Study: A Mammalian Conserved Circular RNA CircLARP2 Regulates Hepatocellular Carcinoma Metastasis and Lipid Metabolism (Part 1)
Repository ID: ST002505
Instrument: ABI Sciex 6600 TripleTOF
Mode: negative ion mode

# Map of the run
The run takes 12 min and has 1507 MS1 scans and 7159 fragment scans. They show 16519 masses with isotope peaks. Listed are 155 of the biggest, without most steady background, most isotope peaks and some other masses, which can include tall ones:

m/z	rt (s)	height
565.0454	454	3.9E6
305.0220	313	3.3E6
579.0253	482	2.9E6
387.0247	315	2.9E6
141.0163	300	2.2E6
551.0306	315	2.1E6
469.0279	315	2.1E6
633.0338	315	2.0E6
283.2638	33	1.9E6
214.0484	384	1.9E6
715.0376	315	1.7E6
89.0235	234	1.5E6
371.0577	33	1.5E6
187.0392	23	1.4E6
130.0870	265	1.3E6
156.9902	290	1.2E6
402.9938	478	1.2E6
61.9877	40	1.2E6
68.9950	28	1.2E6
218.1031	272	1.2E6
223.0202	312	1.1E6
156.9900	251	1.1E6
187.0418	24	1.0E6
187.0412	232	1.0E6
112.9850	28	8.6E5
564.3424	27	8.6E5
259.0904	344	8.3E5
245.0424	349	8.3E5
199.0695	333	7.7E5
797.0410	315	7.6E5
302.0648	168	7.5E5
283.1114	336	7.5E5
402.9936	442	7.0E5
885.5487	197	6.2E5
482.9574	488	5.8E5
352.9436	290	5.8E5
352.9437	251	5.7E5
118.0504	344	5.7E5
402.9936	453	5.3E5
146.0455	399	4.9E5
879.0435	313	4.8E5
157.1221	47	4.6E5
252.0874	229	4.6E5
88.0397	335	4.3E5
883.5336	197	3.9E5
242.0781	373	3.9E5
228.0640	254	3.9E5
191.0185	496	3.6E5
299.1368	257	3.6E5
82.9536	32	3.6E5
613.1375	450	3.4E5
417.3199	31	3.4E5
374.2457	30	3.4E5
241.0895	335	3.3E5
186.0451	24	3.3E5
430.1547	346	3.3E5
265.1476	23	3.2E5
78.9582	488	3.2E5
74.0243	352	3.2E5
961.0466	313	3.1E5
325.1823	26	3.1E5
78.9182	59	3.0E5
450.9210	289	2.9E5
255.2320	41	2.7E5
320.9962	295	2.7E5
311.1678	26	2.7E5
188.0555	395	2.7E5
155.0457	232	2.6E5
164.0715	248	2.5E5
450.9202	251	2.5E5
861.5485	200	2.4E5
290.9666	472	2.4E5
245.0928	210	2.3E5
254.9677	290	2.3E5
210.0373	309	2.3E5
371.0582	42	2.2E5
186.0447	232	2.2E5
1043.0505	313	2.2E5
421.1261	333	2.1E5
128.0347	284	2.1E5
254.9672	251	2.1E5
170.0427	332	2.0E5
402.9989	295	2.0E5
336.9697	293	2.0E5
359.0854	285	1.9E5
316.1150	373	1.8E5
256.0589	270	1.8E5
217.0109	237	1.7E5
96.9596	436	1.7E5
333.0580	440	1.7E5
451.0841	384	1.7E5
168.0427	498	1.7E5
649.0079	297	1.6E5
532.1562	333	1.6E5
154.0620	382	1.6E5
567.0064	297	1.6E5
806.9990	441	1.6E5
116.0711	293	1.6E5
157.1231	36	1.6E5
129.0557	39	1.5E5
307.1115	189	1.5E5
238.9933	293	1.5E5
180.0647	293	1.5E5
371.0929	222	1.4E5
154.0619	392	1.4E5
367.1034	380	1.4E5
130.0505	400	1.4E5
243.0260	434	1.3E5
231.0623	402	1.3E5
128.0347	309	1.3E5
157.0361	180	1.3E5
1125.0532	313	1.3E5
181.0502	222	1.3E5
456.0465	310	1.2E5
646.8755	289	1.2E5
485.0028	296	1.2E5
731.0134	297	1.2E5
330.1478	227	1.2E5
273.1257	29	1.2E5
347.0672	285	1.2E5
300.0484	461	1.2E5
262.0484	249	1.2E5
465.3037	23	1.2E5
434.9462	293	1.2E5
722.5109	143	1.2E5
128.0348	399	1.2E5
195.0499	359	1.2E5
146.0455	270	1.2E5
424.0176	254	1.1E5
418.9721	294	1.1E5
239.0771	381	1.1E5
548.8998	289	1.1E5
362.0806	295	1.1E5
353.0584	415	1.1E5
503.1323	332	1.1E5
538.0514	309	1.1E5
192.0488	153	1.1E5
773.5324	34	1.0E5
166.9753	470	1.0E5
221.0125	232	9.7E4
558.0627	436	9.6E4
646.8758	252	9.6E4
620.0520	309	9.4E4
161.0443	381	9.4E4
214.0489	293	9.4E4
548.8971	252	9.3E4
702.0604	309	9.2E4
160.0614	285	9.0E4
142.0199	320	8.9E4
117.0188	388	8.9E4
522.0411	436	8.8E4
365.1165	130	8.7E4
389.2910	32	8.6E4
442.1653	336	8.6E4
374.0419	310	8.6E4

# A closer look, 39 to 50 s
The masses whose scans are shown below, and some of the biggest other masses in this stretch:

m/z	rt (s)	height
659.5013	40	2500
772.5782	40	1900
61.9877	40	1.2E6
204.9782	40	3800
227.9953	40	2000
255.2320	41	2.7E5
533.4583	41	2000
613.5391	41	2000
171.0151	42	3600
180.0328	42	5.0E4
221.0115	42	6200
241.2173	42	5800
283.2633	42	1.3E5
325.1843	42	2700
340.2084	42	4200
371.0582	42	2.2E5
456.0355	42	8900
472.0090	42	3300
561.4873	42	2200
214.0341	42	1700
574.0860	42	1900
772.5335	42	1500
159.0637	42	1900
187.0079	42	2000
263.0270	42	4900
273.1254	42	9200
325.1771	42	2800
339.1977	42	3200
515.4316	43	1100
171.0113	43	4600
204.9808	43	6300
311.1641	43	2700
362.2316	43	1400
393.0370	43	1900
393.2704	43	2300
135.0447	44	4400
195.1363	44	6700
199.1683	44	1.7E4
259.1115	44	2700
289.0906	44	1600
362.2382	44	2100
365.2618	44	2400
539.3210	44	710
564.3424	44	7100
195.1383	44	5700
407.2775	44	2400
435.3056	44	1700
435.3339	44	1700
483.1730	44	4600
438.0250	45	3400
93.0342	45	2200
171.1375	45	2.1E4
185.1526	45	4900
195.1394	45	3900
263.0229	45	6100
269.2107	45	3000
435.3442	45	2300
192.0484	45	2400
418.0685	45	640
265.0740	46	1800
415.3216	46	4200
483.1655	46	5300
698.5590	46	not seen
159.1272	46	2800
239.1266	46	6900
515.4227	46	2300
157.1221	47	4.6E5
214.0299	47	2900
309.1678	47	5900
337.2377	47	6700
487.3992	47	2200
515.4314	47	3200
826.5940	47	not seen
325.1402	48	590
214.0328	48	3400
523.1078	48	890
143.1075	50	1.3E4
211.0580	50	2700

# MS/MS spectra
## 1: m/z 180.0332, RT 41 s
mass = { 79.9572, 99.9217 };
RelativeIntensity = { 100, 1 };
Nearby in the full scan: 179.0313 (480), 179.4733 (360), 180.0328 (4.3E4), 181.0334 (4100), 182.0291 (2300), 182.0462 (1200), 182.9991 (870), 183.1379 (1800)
Ion C5H10NO4S-, likely [M-H]- of C5H11NO4S; structure open. This scan alone may not settle the call. (p = 0.92).
Ranked candidates for C5H11NO4S [M-H]-:
  Acamprosate, CC(=O)NCCCS(=O)(=O)O, p=0.13
  CC(C)C(N)C(=O)S(=O)(=O)O (in silico), p=0.12
  diethylamino(oxo)methanesulfonic acid, CCN(CC)C(=O)S(=O)(=O)O, p=0.06
  something else, p=0.69

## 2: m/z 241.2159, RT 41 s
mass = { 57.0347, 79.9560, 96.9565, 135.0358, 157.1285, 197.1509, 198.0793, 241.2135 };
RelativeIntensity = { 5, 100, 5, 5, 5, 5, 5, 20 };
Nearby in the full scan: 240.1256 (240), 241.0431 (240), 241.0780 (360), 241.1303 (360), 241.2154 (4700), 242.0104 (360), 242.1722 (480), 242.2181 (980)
Tentative composition C15H29O2-. This scan alone may not settle the call. Much of the strong signal is not assigned to this ion.

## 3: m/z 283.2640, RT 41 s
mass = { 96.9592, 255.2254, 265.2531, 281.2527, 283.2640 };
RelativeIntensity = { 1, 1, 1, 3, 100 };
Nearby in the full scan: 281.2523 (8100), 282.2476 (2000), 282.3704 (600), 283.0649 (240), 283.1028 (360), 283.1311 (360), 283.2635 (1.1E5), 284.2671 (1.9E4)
Tentative composition C18H35O2-. May be an in-source fragment.

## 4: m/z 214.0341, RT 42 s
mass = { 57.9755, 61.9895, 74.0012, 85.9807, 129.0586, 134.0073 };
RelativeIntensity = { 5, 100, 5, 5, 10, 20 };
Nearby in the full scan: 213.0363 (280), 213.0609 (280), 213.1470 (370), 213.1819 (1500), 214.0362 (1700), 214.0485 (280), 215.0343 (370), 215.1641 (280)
Candidate ion formulas, none certain: C8H8NO6-, score 0.41.

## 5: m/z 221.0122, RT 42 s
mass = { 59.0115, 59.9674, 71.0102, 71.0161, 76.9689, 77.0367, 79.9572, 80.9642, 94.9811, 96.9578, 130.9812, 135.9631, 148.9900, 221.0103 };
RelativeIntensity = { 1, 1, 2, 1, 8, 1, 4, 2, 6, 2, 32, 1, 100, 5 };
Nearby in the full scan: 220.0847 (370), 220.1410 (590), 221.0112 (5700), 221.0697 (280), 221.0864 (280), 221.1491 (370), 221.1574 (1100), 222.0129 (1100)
Candidate ion formulas, none certain: C7H9O6S-, score 0.88. The first would be C7H10O6S as [M-H]-. Assuming C7H9O6S-: fragments: 148.9900 C4H5O4S-, 130.9812 C4H3O3S-, 94.9811 CH3O3S-, 76.9689 CHO2S-.

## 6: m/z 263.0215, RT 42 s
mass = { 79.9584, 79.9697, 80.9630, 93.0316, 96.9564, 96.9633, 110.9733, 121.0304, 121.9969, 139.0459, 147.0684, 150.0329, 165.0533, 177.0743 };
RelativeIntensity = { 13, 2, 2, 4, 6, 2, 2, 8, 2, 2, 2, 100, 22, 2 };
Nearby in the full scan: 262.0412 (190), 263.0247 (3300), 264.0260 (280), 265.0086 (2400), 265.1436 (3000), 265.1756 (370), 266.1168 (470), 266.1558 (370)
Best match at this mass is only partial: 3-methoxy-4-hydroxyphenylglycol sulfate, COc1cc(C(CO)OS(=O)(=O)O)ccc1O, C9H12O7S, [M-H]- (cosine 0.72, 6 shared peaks).

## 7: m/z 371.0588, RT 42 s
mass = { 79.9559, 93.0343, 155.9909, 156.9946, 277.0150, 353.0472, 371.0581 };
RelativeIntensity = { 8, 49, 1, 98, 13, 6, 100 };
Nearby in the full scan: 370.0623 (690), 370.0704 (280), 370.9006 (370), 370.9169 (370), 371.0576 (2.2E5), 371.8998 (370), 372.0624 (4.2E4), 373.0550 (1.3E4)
[M-H]- of C19H16O6S; best candidate, uncertain: 2-[hydroxy-bis(4-hydroxyphenyl)methyl]benzenesulfonic acid, O=S(=O)(O)c1ccccc1C(O)(c1ccc(O)cc1)c1ccc(O)cc1. (p = 0.59).
Ranked candidates for C19H16O6S [M-H]-:
  2-[hydroxy-bis(4-hydroxyphenyl)methyl]benzenesulfonic acid, O=S(=O)(O)c1ccccc1C(O)(c1ccc(O)cc1)c1ccc(O)cc1, p=0.59
  something else, p=0.41
Peak assignments:
  371.0581 precursor
  353.0472 C19H13O5S- loss of H2O
  156.9946 C6H5O3S-
  93.0343 C6H5O-

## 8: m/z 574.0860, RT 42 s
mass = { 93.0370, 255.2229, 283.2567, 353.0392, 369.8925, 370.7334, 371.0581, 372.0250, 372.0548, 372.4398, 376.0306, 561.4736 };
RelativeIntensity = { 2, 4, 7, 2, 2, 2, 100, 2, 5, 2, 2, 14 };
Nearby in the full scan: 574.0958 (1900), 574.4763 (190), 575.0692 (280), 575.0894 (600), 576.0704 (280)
Candidate ion formulas, none certain: C22H24NO15S-, score 0.47.

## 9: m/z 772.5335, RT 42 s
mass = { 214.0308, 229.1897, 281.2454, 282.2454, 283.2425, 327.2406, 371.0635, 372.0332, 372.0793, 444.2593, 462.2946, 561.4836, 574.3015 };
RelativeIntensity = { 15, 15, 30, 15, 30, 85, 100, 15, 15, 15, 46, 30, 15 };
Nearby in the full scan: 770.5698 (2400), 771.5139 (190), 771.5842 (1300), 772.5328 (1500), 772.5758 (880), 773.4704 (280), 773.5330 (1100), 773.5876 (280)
Tentative composition C45H75NO7P-. (p = 0.80). Class: Glycerophospholipids. This scan alone may not settle the call.
Peak assignments:
  462.2946 C23H45NO6P-
  283.2425 C21H31-
  282.2454 C17H32NO2-
  281.2454 C18H33O2-

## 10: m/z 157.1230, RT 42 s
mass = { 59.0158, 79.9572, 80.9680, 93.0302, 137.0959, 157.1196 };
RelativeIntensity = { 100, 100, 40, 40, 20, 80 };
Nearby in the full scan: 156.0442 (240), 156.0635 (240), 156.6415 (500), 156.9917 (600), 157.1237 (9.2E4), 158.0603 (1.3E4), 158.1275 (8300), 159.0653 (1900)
Ion C9H17O2-, likely [M-H]- of C9H18O2; structure open. Much of the strong signal is not assigned to this ion.

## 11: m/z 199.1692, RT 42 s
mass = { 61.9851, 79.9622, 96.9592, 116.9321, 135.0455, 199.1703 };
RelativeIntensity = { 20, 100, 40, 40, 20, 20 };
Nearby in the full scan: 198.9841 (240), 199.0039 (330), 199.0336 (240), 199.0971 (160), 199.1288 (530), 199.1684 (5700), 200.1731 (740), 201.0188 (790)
Tentative composition C12H23O2-. This scan alone may not settle the call. Much of the strong signal is not assigned to this ion.

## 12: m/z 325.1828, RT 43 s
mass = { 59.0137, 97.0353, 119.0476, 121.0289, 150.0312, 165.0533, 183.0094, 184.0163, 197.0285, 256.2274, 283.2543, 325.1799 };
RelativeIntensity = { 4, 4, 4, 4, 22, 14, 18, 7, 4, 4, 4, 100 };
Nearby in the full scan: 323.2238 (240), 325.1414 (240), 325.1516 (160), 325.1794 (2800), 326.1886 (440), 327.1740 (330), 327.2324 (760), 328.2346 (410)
Tentatively Dodecylbenzenesulfonic acid, CCCCCCCCCCCCc1ccc(S(=O)(=O)O)cc1 or a related isomer (C18H30O3S, [M-H]-).

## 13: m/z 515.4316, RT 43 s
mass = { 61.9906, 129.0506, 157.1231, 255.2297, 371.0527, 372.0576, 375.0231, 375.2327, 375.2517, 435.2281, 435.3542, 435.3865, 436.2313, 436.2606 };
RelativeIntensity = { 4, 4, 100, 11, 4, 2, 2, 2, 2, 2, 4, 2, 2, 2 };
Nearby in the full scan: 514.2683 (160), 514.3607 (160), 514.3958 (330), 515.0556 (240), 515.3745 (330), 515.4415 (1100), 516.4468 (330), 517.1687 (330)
Tentative composition C30H59O6-. This scan alone may not settle the call. (p = 0.79).
Peak assignments:
  255.2297 C16H31O2-
  157.1231 C9H17O2-

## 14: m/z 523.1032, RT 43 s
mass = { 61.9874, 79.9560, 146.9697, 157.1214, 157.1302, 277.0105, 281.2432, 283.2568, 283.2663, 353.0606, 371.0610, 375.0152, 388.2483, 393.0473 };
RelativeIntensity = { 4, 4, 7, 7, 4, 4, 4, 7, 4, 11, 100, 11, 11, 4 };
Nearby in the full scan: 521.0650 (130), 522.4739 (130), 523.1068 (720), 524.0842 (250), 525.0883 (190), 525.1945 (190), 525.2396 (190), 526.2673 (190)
Candidate ion formulas, none certain: C22H23N2O11S-, score 0.10.

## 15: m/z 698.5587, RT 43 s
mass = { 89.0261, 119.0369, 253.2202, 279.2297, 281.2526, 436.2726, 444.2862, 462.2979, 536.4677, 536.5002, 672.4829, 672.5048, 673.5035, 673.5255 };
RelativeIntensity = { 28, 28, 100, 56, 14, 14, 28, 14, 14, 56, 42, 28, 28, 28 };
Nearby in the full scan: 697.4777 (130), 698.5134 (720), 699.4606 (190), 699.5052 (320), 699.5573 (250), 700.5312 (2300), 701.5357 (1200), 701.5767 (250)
Tentative composition C40H76NO8-.

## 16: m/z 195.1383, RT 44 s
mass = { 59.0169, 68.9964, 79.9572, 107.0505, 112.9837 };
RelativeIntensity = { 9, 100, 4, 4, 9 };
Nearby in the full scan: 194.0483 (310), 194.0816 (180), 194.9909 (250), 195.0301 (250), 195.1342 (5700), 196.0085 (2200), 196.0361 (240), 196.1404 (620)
Ion C12H19O2-, likely [M-H]- of C12H20O2; structure open. Much of the strong signal is not assigned to this ion.

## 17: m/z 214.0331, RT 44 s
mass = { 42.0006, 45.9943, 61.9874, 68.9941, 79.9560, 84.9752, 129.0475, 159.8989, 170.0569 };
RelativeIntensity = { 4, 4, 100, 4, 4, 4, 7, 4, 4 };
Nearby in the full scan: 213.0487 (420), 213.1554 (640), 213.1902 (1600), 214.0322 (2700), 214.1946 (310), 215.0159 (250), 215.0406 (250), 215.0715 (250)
Candidate ion formulas, none certain: C6H7F3NO4-, score 0.21.

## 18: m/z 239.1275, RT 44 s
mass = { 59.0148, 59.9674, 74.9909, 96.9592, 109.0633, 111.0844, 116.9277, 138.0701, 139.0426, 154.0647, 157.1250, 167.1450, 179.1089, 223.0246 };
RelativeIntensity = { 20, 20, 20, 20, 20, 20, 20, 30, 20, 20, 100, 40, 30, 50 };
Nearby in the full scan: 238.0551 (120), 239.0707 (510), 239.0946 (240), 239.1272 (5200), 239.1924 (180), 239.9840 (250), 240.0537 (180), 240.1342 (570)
Comes out with scan 10, and together they fit one molecule, C9H18O2, as [M-H]- there and [M-H+CH3COONa]- here. Without that clue: The ion is C13H19O4-. This scan alone may not settle the call.

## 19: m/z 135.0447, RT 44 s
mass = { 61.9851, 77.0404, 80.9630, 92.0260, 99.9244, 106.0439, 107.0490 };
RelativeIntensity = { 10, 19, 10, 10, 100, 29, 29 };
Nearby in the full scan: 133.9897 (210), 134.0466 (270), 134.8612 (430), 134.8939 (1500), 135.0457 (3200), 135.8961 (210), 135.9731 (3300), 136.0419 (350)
Ion C8H7O2-, likely [M-H]- of C8H8O2; structure open. Much of the strong signal is not assigned to this ion.

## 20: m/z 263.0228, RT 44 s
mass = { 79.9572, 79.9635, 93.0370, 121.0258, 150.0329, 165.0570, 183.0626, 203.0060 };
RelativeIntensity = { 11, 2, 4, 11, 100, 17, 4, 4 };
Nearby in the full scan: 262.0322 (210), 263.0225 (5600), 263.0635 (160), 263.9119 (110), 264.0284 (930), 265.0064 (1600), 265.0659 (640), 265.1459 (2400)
Ion C9H11O7S-, likely [M-H]- of C9H12O7S; structure open. (p = 0.99).
Ranked candidates for C9H12O7S [M-H]-:
  COc1cc(C(O)COS(=O)(=O)O)ccc1O (in silico), p=0.14
  3-methoxy-4-hydroxyphenylglycol sulfate, COc1cc(C(CO)OS(=O)(=O)O)ccc1O, p=0.13
  COc1cc(C(O)CO)ccc1OS(=O)(=O)O, p=0.11
  something else, p=0.62

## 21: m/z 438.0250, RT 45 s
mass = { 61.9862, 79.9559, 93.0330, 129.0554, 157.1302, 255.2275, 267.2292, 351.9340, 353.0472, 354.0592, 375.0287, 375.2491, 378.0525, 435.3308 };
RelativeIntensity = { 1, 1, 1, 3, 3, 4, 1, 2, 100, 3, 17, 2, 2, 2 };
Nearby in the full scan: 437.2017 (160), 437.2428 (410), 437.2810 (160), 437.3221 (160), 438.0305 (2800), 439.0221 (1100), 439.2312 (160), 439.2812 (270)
Candidate ion formulas, none certain: C16H12N3O10S-, score 0.24.

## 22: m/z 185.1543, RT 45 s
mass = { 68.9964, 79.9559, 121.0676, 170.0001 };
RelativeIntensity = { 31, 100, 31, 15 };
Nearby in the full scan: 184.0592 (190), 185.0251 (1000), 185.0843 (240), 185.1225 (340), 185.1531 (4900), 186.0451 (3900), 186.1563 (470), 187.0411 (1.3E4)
Tentative composition C11H21O2-. Much of the strong signal is not assigned to this ion.

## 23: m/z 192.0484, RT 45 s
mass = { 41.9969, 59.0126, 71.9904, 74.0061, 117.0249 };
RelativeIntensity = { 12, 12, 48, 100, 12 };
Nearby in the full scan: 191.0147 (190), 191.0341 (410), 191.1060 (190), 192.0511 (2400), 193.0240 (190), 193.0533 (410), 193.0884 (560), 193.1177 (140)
Ion C10H10NOS-, likely [M-H]- of C10H11NOS; structure open. (p = 0.90). Class: Benzene and substituted derivatives. This scan alone may not settle the call.
Ranked candidates for C10H11NOS [M-H]-:
  N-ethanethioyl-2-phenylacetamide, CC(=S)NC(=O)Cc1ccccc1, p=0.18
  O=C(Cc1ccccc1)NC=CS (in silico), p=0.09
  something else, p=0.73
Peak assignments:
  74.0061 C2H4NS- loss of C8H6O
  71.9904 C2H2NS- loss of C8H8O
  41.9969 CNO- loss of C9H10S

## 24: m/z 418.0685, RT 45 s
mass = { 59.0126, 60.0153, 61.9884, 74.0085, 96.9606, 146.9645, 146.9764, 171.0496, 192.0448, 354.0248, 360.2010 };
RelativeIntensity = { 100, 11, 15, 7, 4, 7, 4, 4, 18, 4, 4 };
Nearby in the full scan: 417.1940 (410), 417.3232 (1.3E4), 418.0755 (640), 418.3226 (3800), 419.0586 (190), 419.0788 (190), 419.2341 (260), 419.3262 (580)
By mass alone: 59.0126 C2H3O2-.

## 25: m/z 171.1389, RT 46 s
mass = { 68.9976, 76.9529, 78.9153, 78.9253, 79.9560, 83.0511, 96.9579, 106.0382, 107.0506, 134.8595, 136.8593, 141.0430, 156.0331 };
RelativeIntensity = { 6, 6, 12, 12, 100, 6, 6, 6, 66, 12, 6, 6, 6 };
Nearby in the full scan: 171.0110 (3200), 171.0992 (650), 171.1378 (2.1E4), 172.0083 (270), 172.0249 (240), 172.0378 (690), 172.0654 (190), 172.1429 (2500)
Tentative composition C10H19O2-. This scan alone may not settle the call. Much of the strong signal is not assigned to this ion.

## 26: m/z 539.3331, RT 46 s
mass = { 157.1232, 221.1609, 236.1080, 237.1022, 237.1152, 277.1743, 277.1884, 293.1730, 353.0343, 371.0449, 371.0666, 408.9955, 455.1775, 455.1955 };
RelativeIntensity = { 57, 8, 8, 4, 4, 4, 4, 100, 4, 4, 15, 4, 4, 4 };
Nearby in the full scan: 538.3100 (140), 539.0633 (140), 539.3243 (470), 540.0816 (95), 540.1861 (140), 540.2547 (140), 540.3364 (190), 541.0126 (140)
Candidate ion formulas, none certain: C28H47N2O8-, score 0.09.

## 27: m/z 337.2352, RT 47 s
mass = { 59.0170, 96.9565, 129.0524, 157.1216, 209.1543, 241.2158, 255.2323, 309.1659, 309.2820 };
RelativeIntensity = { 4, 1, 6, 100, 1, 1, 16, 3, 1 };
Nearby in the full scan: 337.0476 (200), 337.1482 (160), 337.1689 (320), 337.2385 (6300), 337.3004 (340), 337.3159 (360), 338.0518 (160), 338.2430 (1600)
Candidate ion formulas, none certain: C20H33O4-, score 0.33.

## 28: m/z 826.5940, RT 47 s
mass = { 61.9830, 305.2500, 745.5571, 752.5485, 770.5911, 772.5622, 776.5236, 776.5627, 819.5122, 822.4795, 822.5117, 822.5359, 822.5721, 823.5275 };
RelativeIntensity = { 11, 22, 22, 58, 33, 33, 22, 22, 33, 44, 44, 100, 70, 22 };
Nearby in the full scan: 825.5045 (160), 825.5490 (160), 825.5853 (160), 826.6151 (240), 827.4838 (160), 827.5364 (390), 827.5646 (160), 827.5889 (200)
Tentative composition C46H85NO9P-. Much of the strong signal is not assigned to this ion.

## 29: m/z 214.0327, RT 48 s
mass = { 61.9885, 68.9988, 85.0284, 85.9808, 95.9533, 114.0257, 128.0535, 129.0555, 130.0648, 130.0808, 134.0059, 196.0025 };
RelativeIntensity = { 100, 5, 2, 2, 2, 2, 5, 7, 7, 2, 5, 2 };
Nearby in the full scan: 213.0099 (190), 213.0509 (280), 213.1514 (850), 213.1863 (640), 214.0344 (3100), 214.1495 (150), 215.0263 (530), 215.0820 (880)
Candidate ion formulas, none certain: C6H7F3NO4-, score 0.20.

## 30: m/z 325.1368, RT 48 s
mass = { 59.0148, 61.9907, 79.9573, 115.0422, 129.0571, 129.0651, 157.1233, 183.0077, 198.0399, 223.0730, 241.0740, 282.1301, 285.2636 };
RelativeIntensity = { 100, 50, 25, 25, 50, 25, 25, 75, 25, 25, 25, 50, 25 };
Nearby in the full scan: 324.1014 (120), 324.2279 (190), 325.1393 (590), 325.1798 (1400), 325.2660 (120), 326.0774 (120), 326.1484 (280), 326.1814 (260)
Mass differences fit HNCO to 282.1301. By mass alone: 59.0148 C2H3O2-. The spectrum may be mixed.

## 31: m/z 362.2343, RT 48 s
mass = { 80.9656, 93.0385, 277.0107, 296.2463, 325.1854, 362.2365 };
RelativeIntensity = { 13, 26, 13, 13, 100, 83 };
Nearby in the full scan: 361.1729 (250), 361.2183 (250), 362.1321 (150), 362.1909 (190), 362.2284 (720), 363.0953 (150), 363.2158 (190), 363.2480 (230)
Tentative composition C18H36NO4S-. This scan alone may not settle the call.

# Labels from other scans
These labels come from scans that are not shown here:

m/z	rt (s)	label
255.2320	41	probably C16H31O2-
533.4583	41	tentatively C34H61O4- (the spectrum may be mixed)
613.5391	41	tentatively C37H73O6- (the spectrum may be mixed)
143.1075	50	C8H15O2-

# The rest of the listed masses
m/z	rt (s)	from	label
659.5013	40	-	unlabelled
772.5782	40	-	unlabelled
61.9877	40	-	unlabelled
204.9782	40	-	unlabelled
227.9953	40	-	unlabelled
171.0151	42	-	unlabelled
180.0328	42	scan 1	probably C5H11NO4S [M-H]-
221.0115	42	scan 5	unlabelled
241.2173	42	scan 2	tentatively C15H29O2- (the spectrum may be mixed)
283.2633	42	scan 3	tentatively C18H35O2-
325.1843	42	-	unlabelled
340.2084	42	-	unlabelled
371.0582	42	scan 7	tentatively 2-[hydroxy-bis(4-hydroxyphenyl)methyl]benzenesulfonic acid, C19H16O6S [M-H]-, usually a lab contaminant
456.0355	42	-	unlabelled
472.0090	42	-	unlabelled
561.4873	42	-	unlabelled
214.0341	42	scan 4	unlabelled
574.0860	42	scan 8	unlabelled
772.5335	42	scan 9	tentatively C45H75NO7P-
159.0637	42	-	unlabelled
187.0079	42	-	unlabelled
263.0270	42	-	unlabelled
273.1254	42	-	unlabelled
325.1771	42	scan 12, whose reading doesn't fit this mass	unlabelled
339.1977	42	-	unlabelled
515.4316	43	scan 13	tentatively C30H59O6-
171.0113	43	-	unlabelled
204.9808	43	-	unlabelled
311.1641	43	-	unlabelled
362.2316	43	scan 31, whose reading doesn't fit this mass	unlabelled
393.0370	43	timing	probably [M+Na-2H]- of the molecule that gives 371.0582 (C19H16O6S), usually a lab contaminant
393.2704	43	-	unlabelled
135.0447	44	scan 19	probably C8H8O2 [M-H]- (the spectrum may be mixed)
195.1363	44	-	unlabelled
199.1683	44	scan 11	tentatively C12H23O2- (the spectrum may be mixed)
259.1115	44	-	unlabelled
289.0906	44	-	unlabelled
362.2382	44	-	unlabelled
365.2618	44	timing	probably [2M+Na-2H]- of the molecule that gives 171.1375 (tentatively C10H20O2)
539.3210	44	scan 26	unlabelled
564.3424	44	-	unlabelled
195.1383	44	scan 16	probably C12H20O2 [M-H]- (the spectrum may be mixed)
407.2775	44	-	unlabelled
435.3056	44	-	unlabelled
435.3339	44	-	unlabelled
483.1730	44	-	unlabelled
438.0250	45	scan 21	unlabelled
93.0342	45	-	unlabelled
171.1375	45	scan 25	tentatively C10H19O2- (the spectrum may be mixed), which with 365.2618 fits [M-H]- of C10H20O2
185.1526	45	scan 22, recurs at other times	tentatively C11H21O2- (the spectrum may be mixed) (perhaps background, or a peak's tail)
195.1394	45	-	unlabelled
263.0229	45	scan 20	probably C9H12O7S [M-H]-
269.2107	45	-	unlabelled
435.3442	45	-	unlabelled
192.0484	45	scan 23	probably C10H11NOS [M-H]-
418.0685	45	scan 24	unlabelled
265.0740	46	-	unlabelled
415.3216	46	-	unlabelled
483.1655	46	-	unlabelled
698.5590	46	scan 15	tentatively C40H76NO8- (not in the survey scan, so doubtful)
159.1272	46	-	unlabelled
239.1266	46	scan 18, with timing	probably C13H19O4-, though it may just be [M-H+CH3COONa]- of the molecule that gives 157.1221 (C9H18O2)
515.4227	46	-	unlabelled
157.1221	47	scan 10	probably C9H18O2 [M-H]- (the spectrum may be mixed)
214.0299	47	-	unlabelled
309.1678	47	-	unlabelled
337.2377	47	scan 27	unlabelled
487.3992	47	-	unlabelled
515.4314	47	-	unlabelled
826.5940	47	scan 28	tentatively C46H85NO9P- (the spectrum may be mixed) (not in the survey scan, so doubtful)
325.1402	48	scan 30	unlabelled
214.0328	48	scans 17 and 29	unlabelled
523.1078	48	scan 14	unlabelled
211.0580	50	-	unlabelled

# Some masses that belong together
- At 42 s, 2 masses probably come from one molecule, tentatively 2-[hydroxy-bis(4-hydroxyphenyl)methyl]benzenesulfonic acid (C19H16O6S), usually a lab contaminant: 371.0582 [M-H]- and 393.0370 [M+Na-2H]-.
- At 45 s, 2 masses probably come from one molecule, C10H20O2: 171.1375 [M-H]- and 365.2618 [2M+Na-2H]-.